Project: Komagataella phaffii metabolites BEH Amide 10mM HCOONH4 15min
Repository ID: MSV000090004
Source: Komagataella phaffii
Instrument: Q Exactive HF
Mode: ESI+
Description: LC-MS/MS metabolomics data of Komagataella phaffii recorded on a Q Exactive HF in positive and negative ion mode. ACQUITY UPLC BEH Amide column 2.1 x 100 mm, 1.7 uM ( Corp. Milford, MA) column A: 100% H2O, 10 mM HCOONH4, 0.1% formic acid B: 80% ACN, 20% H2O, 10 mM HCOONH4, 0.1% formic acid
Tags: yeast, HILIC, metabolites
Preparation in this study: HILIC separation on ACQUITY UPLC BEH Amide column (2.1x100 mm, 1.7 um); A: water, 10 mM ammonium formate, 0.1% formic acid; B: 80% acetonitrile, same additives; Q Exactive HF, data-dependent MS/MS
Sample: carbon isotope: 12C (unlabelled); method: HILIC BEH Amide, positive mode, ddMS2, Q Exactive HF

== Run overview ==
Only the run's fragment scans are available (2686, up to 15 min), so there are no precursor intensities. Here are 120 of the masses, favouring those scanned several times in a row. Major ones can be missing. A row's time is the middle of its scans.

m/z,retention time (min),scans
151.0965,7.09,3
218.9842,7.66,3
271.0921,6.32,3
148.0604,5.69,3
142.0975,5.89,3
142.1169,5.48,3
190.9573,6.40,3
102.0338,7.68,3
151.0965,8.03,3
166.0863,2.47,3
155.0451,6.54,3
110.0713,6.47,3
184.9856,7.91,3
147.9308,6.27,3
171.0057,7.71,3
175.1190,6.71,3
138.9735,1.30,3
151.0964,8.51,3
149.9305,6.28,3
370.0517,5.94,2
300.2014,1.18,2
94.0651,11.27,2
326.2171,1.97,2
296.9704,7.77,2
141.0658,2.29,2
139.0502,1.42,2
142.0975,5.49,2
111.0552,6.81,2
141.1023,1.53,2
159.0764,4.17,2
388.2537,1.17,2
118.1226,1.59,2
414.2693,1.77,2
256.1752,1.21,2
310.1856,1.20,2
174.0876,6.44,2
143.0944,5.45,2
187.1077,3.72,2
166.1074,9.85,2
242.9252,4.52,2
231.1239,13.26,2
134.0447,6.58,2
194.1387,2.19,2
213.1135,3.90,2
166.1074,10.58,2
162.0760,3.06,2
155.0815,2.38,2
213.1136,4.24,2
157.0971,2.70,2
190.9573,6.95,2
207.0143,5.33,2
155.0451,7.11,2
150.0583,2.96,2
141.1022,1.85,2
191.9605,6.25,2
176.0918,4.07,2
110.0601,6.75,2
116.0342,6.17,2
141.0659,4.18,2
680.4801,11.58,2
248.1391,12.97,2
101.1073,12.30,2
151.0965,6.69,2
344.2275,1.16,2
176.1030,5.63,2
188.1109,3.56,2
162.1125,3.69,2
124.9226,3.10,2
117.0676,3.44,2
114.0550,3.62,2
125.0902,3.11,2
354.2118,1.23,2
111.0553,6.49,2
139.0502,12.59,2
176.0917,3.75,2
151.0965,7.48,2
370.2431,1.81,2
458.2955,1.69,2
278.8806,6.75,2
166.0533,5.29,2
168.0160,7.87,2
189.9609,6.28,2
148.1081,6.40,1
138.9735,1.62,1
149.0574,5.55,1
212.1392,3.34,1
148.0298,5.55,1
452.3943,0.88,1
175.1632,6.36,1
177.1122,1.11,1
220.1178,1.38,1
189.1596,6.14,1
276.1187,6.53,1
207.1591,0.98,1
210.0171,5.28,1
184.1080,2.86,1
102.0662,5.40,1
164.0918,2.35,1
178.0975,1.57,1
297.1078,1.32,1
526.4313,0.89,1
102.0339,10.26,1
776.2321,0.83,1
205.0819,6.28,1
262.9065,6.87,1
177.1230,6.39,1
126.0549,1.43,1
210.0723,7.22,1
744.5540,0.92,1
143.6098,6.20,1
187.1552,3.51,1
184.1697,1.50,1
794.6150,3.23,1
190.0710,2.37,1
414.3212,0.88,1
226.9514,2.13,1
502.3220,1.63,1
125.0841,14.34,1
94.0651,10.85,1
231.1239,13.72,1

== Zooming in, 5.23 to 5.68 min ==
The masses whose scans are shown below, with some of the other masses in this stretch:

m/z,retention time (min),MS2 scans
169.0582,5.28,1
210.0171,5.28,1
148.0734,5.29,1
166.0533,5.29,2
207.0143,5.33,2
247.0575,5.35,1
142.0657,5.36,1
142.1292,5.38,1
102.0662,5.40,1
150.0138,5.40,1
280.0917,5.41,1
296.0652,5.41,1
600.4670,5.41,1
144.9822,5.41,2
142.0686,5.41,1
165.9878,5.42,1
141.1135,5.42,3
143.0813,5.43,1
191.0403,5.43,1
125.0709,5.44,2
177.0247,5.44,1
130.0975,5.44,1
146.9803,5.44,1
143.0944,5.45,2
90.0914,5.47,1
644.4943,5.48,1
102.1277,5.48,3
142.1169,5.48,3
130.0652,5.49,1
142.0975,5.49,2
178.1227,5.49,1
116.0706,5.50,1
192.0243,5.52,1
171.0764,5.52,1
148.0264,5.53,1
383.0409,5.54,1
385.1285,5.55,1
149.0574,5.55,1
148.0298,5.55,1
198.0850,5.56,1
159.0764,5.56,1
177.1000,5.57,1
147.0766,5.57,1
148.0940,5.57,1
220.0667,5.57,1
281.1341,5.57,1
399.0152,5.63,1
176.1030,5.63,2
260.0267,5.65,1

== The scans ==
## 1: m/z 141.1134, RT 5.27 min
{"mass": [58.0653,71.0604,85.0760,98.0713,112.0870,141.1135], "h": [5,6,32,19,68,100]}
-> Putatively Methenamine (C6H12N4, [M+H]+): C1N2CN3CN1CN(C2)C3 No standard was run, so an isomer is possible. Belongs to Organoheterocyclic compounds > Triazinanes.
Peak formulas, by exact mass: 141.1135 C6H13N4+ precursor | 112.0870 C5H10N3+ | 98.0713 C4H8N3+ | 85.0760 C4H9N2+ | 71.0604 C3H7N2+ | 58.0653 C3H8N+

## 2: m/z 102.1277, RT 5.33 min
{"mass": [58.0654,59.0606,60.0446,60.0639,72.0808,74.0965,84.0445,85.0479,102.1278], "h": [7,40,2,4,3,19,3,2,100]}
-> Composition C6H16N+; not identified further.

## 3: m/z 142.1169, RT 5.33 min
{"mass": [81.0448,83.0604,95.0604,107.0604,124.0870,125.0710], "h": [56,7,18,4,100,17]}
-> Likely Methenamine, C1N2CN3CN1CN(C2)C3 (C6H12N4, [M+H]+). The selected precursor is its M+1 isotope peak. Estimated probability 0.74.

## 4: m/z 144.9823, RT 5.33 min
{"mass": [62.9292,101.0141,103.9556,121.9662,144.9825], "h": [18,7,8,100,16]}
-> Reads as inorganic or metal-containing ion. Estimated probability 0.80.

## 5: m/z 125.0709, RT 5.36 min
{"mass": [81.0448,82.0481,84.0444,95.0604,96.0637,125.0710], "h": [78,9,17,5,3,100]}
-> Likely formula C6H8N2O ([M+H]+, ion C6H9N2O+). Estimated probability 0.78.
Peak formulas, by exact mass: 125.0710 C6H9N2O+ precursor | 95.0604 C5H7N2+ | 84.0444 C4H6NO+ | 81.0448 C4H5N2+

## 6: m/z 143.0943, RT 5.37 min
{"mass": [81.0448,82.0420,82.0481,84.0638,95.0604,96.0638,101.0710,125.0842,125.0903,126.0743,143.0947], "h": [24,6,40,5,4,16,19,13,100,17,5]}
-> Mass differences fit H2O to 125.0842. Low-mass fragments fit 101.0710 C4H9N2O+, 81.0448 C4H5N2+. No confident formula. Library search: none.

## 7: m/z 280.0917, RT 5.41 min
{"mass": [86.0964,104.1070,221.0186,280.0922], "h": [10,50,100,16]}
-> Glycero-3-phosphocholine, C[N+](C)(C)CCOP(=O)([O-])OCC(O)CO; C8H20NO6P, [M+Na]+. No standard was run. Estimated probability 0.98. Likely class: Glycerophospholipids.
Peak formulas, by exact mass: 280.0922 C8H20NNaO6P+ precursor | 221.0186 C5H11NaO6P+ | 104.1070 C5H14NO+ choline | 86.0964 C5H12N+
Possible structures for C8H20NO6P [M+Na]+ (probability): Glycero-3-phosphocholine, C[N+](C)(C)CCOP(=O)([O-])OCC(O)CO, p=0.98 | other, p=0.02

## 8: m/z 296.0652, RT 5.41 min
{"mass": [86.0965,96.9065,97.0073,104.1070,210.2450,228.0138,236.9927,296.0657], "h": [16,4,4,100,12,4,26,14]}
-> Appears at about the same time as scan 7, and together they fit one molecule, C8H20NO6P, as [M+Na]+ there and [M+K]+ here. Likely Glycero-3-phosphocholine, C[N+](C)(C)CCOP(=O)([O-])OCC(O)CO (C8H20NO6P, [M+K]+). Estimated probability 0.84. Likely class: Glycerophospholipids.
Peak formulas, by exact mass: 296.0657 C8H20KNO6P+ precursor | 236.9927 C5H11KO6P+ | 104.1070 C5H14NO+ choline | 86.0965 C5H12N+
Possible structures for C8H20NO6P [M+K]+ (probability): Glycero-3-phosphocholine, C[N+](C)(C)CCOP(=O)([O-])OCC(O)CO, p=0.84 | other, p=0.16

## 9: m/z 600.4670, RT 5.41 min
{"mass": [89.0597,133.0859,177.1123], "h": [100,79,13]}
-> [M+NH4]+ of C30H62O10: Polidocanol, CCCCCCCCCCCCOCCOCCOCCOCCOCCOCCOCCOCCOCCO, or an isomer much like it. Estimated probability 0.96. Likely class: Organooxygen compounds.
Peak formulas, by exact mass: 177.1123 C8H17O4+ | 133.0859 C6H13O3+ | 89.0597 C4H9O2+
Possible structures for C30H62O10 [M+NH4]+ (probability): Polidocanol, CCCCCCCCCCCCOCCOCCOCCOCCOCCOCCOCCOCCOCCO, p=0.43 | other, p=0.57

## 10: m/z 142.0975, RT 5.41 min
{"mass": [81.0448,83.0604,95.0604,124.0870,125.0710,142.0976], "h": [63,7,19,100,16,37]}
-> Neutral formula C6H11N3O ([M+H]+); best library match Histidinol, SMILES NC(CO)Cc1cnc[nH]1. Isomers are not excluded. (Organic nitrogen compounds > Organonitrogen compounds).
Peak formulas, by exact mass: 142.0976 C6H12N3O+ precursor | 125.0710 C6H9N2O+ | 124.0870 C6H10N3+ | 95.0604 C5H7N2+ | 83.0604 C4H7N2+ | 81.0448 C4H5N2+

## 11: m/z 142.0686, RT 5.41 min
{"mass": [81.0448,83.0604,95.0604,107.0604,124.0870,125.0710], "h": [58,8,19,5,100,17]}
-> Tentative composition C7H12NS+. Much of the strong signal is not assigned to this ion.

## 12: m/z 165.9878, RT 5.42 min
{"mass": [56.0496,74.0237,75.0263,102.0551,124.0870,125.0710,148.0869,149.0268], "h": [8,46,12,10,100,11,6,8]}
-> No confident formula. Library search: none.

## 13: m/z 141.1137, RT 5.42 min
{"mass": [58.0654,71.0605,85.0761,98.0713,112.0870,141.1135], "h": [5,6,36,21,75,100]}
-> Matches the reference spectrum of Methenamine. Formula C6H12N4, ion [M+H]+, structure C1N2CN3CN(C2)CN1C3. Belongs to Organoheterocyclic compounds / Triazinanes.
Peak formulas, by exact mass: 141.1135 C6H13N4+ precursor | 112.0870 C5H10N3+ | 98.0713 C4H8N3+ | 85.0761 C4H9N2+ | 71.0605 C3H7N2+ | 58.0654 C3H8N+

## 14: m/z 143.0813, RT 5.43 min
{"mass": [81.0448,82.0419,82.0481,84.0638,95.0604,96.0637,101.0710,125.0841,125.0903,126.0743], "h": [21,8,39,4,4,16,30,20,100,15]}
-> Tentative composition C6H11N2O2+. This ion alone may not settle the call. Much of the strong signal is not assigned to this ion.

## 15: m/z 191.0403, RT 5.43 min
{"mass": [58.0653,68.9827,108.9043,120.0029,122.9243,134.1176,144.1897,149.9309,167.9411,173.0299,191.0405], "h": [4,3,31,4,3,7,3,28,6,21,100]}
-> Mass differences fit H2O to 173.0299. No confident formula. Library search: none.

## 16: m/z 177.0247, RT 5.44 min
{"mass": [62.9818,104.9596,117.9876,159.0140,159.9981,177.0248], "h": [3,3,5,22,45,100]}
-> Mass differences fit NH3 to 159.9981, H2O to 159.0140. No confident formula. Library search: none.

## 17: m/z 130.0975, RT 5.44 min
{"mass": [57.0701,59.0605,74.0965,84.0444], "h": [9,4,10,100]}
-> Likely formula C5H11N3O ([M+H]+, ion C5H12N3O+). Estimated probability 0.74.
Peak formulas, by exact mass: 84.0444 C4H6NO+ | 74.0965 C4H12N+ | 59.0605 C2H7N2+ | 57.0701 C4H9+

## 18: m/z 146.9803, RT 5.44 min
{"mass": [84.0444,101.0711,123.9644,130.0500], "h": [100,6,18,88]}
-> No confident formula. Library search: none.

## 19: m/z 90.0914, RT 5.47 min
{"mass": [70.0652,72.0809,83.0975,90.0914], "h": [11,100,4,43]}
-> Likely formula C4H11NO ([M+H]+, ion C4H12NO+). Estimated probability 0.98. Likely class: Organonitrogen compounds.
Peak formulas, by exact mass: 90.0914 C4H12NO+ precursor | 72.0809 C4H10N+
Possible structures for C4H11NO [M+H]+ (probability): Dimethylethanolamine, CN(C)CCO, p=0.41 | 2-(ethylamino)ethanol, CCNCCO, p=0.07 | propan-2-yloxymethanamine, CC(C)OCN, p=0.03 | other, p=0.49

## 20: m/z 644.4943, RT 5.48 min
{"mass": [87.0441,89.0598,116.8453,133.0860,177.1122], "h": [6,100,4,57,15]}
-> Likely formula C32H66O11 ([M+NH4]+, ion C32H70NO11+). Estimated probability 0.87. Likely class: Organooxygen compounds.
Peak formulas, by exact mass: 177.1122 C8H17O4+ | 133.0860 C6H13O3+ | 89.0598 C4H9O2+ | 87.0441 C4H7O2+
Possible structures for C32H66O11 [M+NH4]+ (probability): CCCCCCCCCCCCOCCOCCOCCOCCOCCOCCOCCOCCOCCOCCO, p=0.20 | CC(C)CC(C)CC(CC(C)C)OCCOCCOCCOCCOCCOCCOCCOCCOCCOCCO, p=0.06 | CCCCCCCCCCC(C)OCCOCCOCCOCCOCCOCCOCCOCCOCCOCCO (in silico), p=0.04 | other, p=0.70

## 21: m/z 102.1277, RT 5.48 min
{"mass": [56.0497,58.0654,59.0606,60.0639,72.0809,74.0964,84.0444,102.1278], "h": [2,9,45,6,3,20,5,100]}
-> Composition C6H16N+; not identified further.

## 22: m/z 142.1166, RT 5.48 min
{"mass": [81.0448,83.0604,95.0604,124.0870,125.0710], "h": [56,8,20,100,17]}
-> Tentative composition C6H13N4+. The selected precursor is its M+1 isotope peak. Estimated probability 0.54.

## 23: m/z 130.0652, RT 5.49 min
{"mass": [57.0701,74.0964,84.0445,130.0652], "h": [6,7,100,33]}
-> No confident formula. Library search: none.

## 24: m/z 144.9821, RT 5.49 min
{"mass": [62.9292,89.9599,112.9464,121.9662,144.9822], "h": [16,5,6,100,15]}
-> Reads as inorganic or metal-containing ion. Estimated probability 0.65.

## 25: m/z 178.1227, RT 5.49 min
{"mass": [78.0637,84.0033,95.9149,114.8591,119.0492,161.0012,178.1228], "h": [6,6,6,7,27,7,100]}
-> Tentative composition C11H16NO+.

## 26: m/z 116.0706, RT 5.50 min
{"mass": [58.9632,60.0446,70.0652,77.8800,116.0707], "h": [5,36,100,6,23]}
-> Composition C5H10NO2+; not identified further. Estimated probability 1.00. Likely class: Carboxylic acids and derivatives. May be an in-source fragment.
Peak formulas, by exact mass: 116.0707 C5H10NO2+ precursor | 70.0652 C4H8N+ | 60.0446 C2H6NO+

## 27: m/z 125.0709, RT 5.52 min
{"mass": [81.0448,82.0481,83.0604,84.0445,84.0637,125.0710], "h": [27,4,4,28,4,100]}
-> Composition C6H9N2O+; not identified further. Estimated probability 1.00.
Peak formulas, by exact mass: 125.0710 C6H9N2O+ precursor | 84.0445 C4H6NO+ | 83.0604 C4H7N2+ | 81.0448 C4H5N2+

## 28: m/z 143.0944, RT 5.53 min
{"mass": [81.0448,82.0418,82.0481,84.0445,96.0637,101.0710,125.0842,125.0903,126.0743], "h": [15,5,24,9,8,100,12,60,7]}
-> Mass differences fit H2O to 125.0842. Low-mass fragments fit 101.0710 C4H9N2O+, 84.0445 C4H6NO+, 81.0448 C4H5N2+. No confident formula. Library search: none.

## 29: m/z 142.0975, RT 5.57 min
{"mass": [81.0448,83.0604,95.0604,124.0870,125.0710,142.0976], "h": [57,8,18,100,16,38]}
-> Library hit: Histidinol; C6H11N3O; [M+H]+; NC(CO)Cc1cnc[nH]1. (Organonitrogen compounds).
Peak formulas, by exact mass: 142.0976 C6H12N3O+ precursor | 125.0710 C6H9N2O+ | 124.0870 C6H10N3+ | 95.0604 C5H7N2+ | 83.0604 C4H7N2+ | 81.0448 C4H5N2+

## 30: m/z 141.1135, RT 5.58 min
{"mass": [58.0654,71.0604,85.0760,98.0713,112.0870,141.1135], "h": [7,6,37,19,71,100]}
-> Methenamine, C6H12N4, [M+H]+, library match (level 2). SMILES C1N2CN3CN1CN(C2)C3. Compound class: Organoheterocyclic compounds > Triazinanes.
Peak formulas, by exact mass: 141.1135 C6H13N4+ precursor | 112.0870 C5H10N3+ | 98.0713 C4H8N3+ | 85.0760 C4H9N2+ | 71.0604 C3H7N2+ | 58.0654 C3H8N+

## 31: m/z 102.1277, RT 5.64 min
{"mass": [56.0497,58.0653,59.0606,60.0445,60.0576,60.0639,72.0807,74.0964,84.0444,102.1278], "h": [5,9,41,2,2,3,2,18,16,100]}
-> Composition C6H16N+; not identified further.

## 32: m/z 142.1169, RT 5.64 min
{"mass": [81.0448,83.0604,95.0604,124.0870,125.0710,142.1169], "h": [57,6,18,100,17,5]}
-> Likely Methenamine, C1N2CN3CN1CN(C2)C3 (C6H12N4, [M+H]+). The selected precursor is its M+1 isotope peak. Estimated probability 0.77.

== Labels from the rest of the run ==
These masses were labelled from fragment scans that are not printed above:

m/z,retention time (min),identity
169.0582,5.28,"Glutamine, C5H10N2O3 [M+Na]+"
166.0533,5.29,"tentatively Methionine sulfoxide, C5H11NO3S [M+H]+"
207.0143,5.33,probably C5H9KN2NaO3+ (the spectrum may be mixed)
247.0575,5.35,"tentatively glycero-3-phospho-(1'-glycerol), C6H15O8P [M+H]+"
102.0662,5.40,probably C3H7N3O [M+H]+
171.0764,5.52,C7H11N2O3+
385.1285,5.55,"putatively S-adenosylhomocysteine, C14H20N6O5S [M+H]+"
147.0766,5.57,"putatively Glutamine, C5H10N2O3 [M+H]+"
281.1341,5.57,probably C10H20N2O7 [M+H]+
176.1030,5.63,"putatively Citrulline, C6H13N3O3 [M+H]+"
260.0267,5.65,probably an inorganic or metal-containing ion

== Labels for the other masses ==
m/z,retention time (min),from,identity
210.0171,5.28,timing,probably [M+2Na-H]+ of the molecule that gives 166.0533 (tentatively Methionine sulfoxide)
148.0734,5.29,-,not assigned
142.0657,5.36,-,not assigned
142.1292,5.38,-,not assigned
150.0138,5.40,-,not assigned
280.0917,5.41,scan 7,"Glycero-3-phosphocholine, C8H20NO6P [M+Na]+"
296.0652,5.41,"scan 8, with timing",probably [M+K]+ of the molecule that gives 280.0917 (Glycero-3-phosphocholine)
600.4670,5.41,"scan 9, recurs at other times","Polidocanol or an isomer, C30H62O10 [M+NH4]+, usually a lab contaminant (perhaps background, or a peak's tail)"
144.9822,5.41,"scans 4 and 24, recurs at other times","probably an inorganic or metal-containing ion (perhaps background, or a peak's tail)"
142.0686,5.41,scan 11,tentatively C7H12NS+ (the spectrum may be mixed)
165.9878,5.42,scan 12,not assigned
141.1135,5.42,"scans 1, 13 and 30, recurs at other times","putatively Methenamine, C6H12N4 [M+H]+, usually a lab contaminant (perhaps background, or a peak's tail)"
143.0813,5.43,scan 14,tentatively C6H11N2O2+ (the spectrum may be mixed)
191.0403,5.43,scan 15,not assigned
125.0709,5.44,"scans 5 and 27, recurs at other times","probably C6H8N2O [M+H]+ (perhaps background, or a peak's tail)"
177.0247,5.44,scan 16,not assigned
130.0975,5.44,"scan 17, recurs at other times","probably C5H11N3O [M+H]+ (perhaps background, or a peak's tail)"
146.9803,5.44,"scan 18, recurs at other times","not assigned (perhaps background, or a peak's tail)"
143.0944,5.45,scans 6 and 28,not assigned
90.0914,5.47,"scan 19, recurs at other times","probably C4H11NO [M+H]+ (perhaps background, or a peak's tail)"
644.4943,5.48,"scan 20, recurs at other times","probably C32H66O11 [M+NH4]+ (perhaps background, or a peak's tail)"
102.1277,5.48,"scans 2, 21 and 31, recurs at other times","probably C6H16N+ (perhaps background, or a peak's tail)"
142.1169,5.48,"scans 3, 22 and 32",perhaps an isotope peak of C6H13N4+
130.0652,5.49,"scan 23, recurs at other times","not assigned (perhaps background, or a peak's tail)"
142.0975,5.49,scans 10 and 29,"putatively Histidinol, C6H11N3O [M+H]+"
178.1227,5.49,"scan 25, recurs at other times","tentatively C11H16NO+ (perhaps background, or a peak's tail)"
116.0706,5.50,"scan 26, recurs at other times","C5H10NO2+ (perhaps background, or a peak's tail)"
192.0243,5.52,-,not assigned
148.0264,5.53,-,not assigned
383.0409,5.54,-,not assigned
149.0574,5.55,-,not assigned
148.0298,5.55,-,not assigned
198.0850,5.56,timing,probably [M+Na]+ of the molecule that gives 176.1030 (putatively Citrulline)
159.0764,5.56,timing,probably [M+H-NH3]+ of the molecule that gives 176.1030 (putatively Citrulline)
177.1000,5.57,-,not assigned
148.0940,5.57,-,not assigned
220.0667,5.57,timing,probably [M+2Na-H]+ of the molecule that gives 176.1030 (putatively Citrulline)
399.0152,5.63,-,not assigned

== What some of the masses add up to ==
- At 5.29 min, 2 masses probably come from one molecule, tentatively Methionine sulfoxide (C5H11NO3S): 166.0533 [M+H]+ and 210.0171 [M+2Na-H]+.
- At 5.41 min, 2 masses probably come from one molecule, Glycero-3-phosphocholine (C8H20NO6P): 280.0917 [M+Na]+ and 296.0652 [M+K]+.
- At 5.63 min, 4 masses probably come from one molecule, putatively Citrulline (C6H13N3O3): 176.1030 [M+H]+, 198.0850 [M+Na]+, 220.0667 [M+2Na-H]+ and 159.0764 [M+H-NH3]+.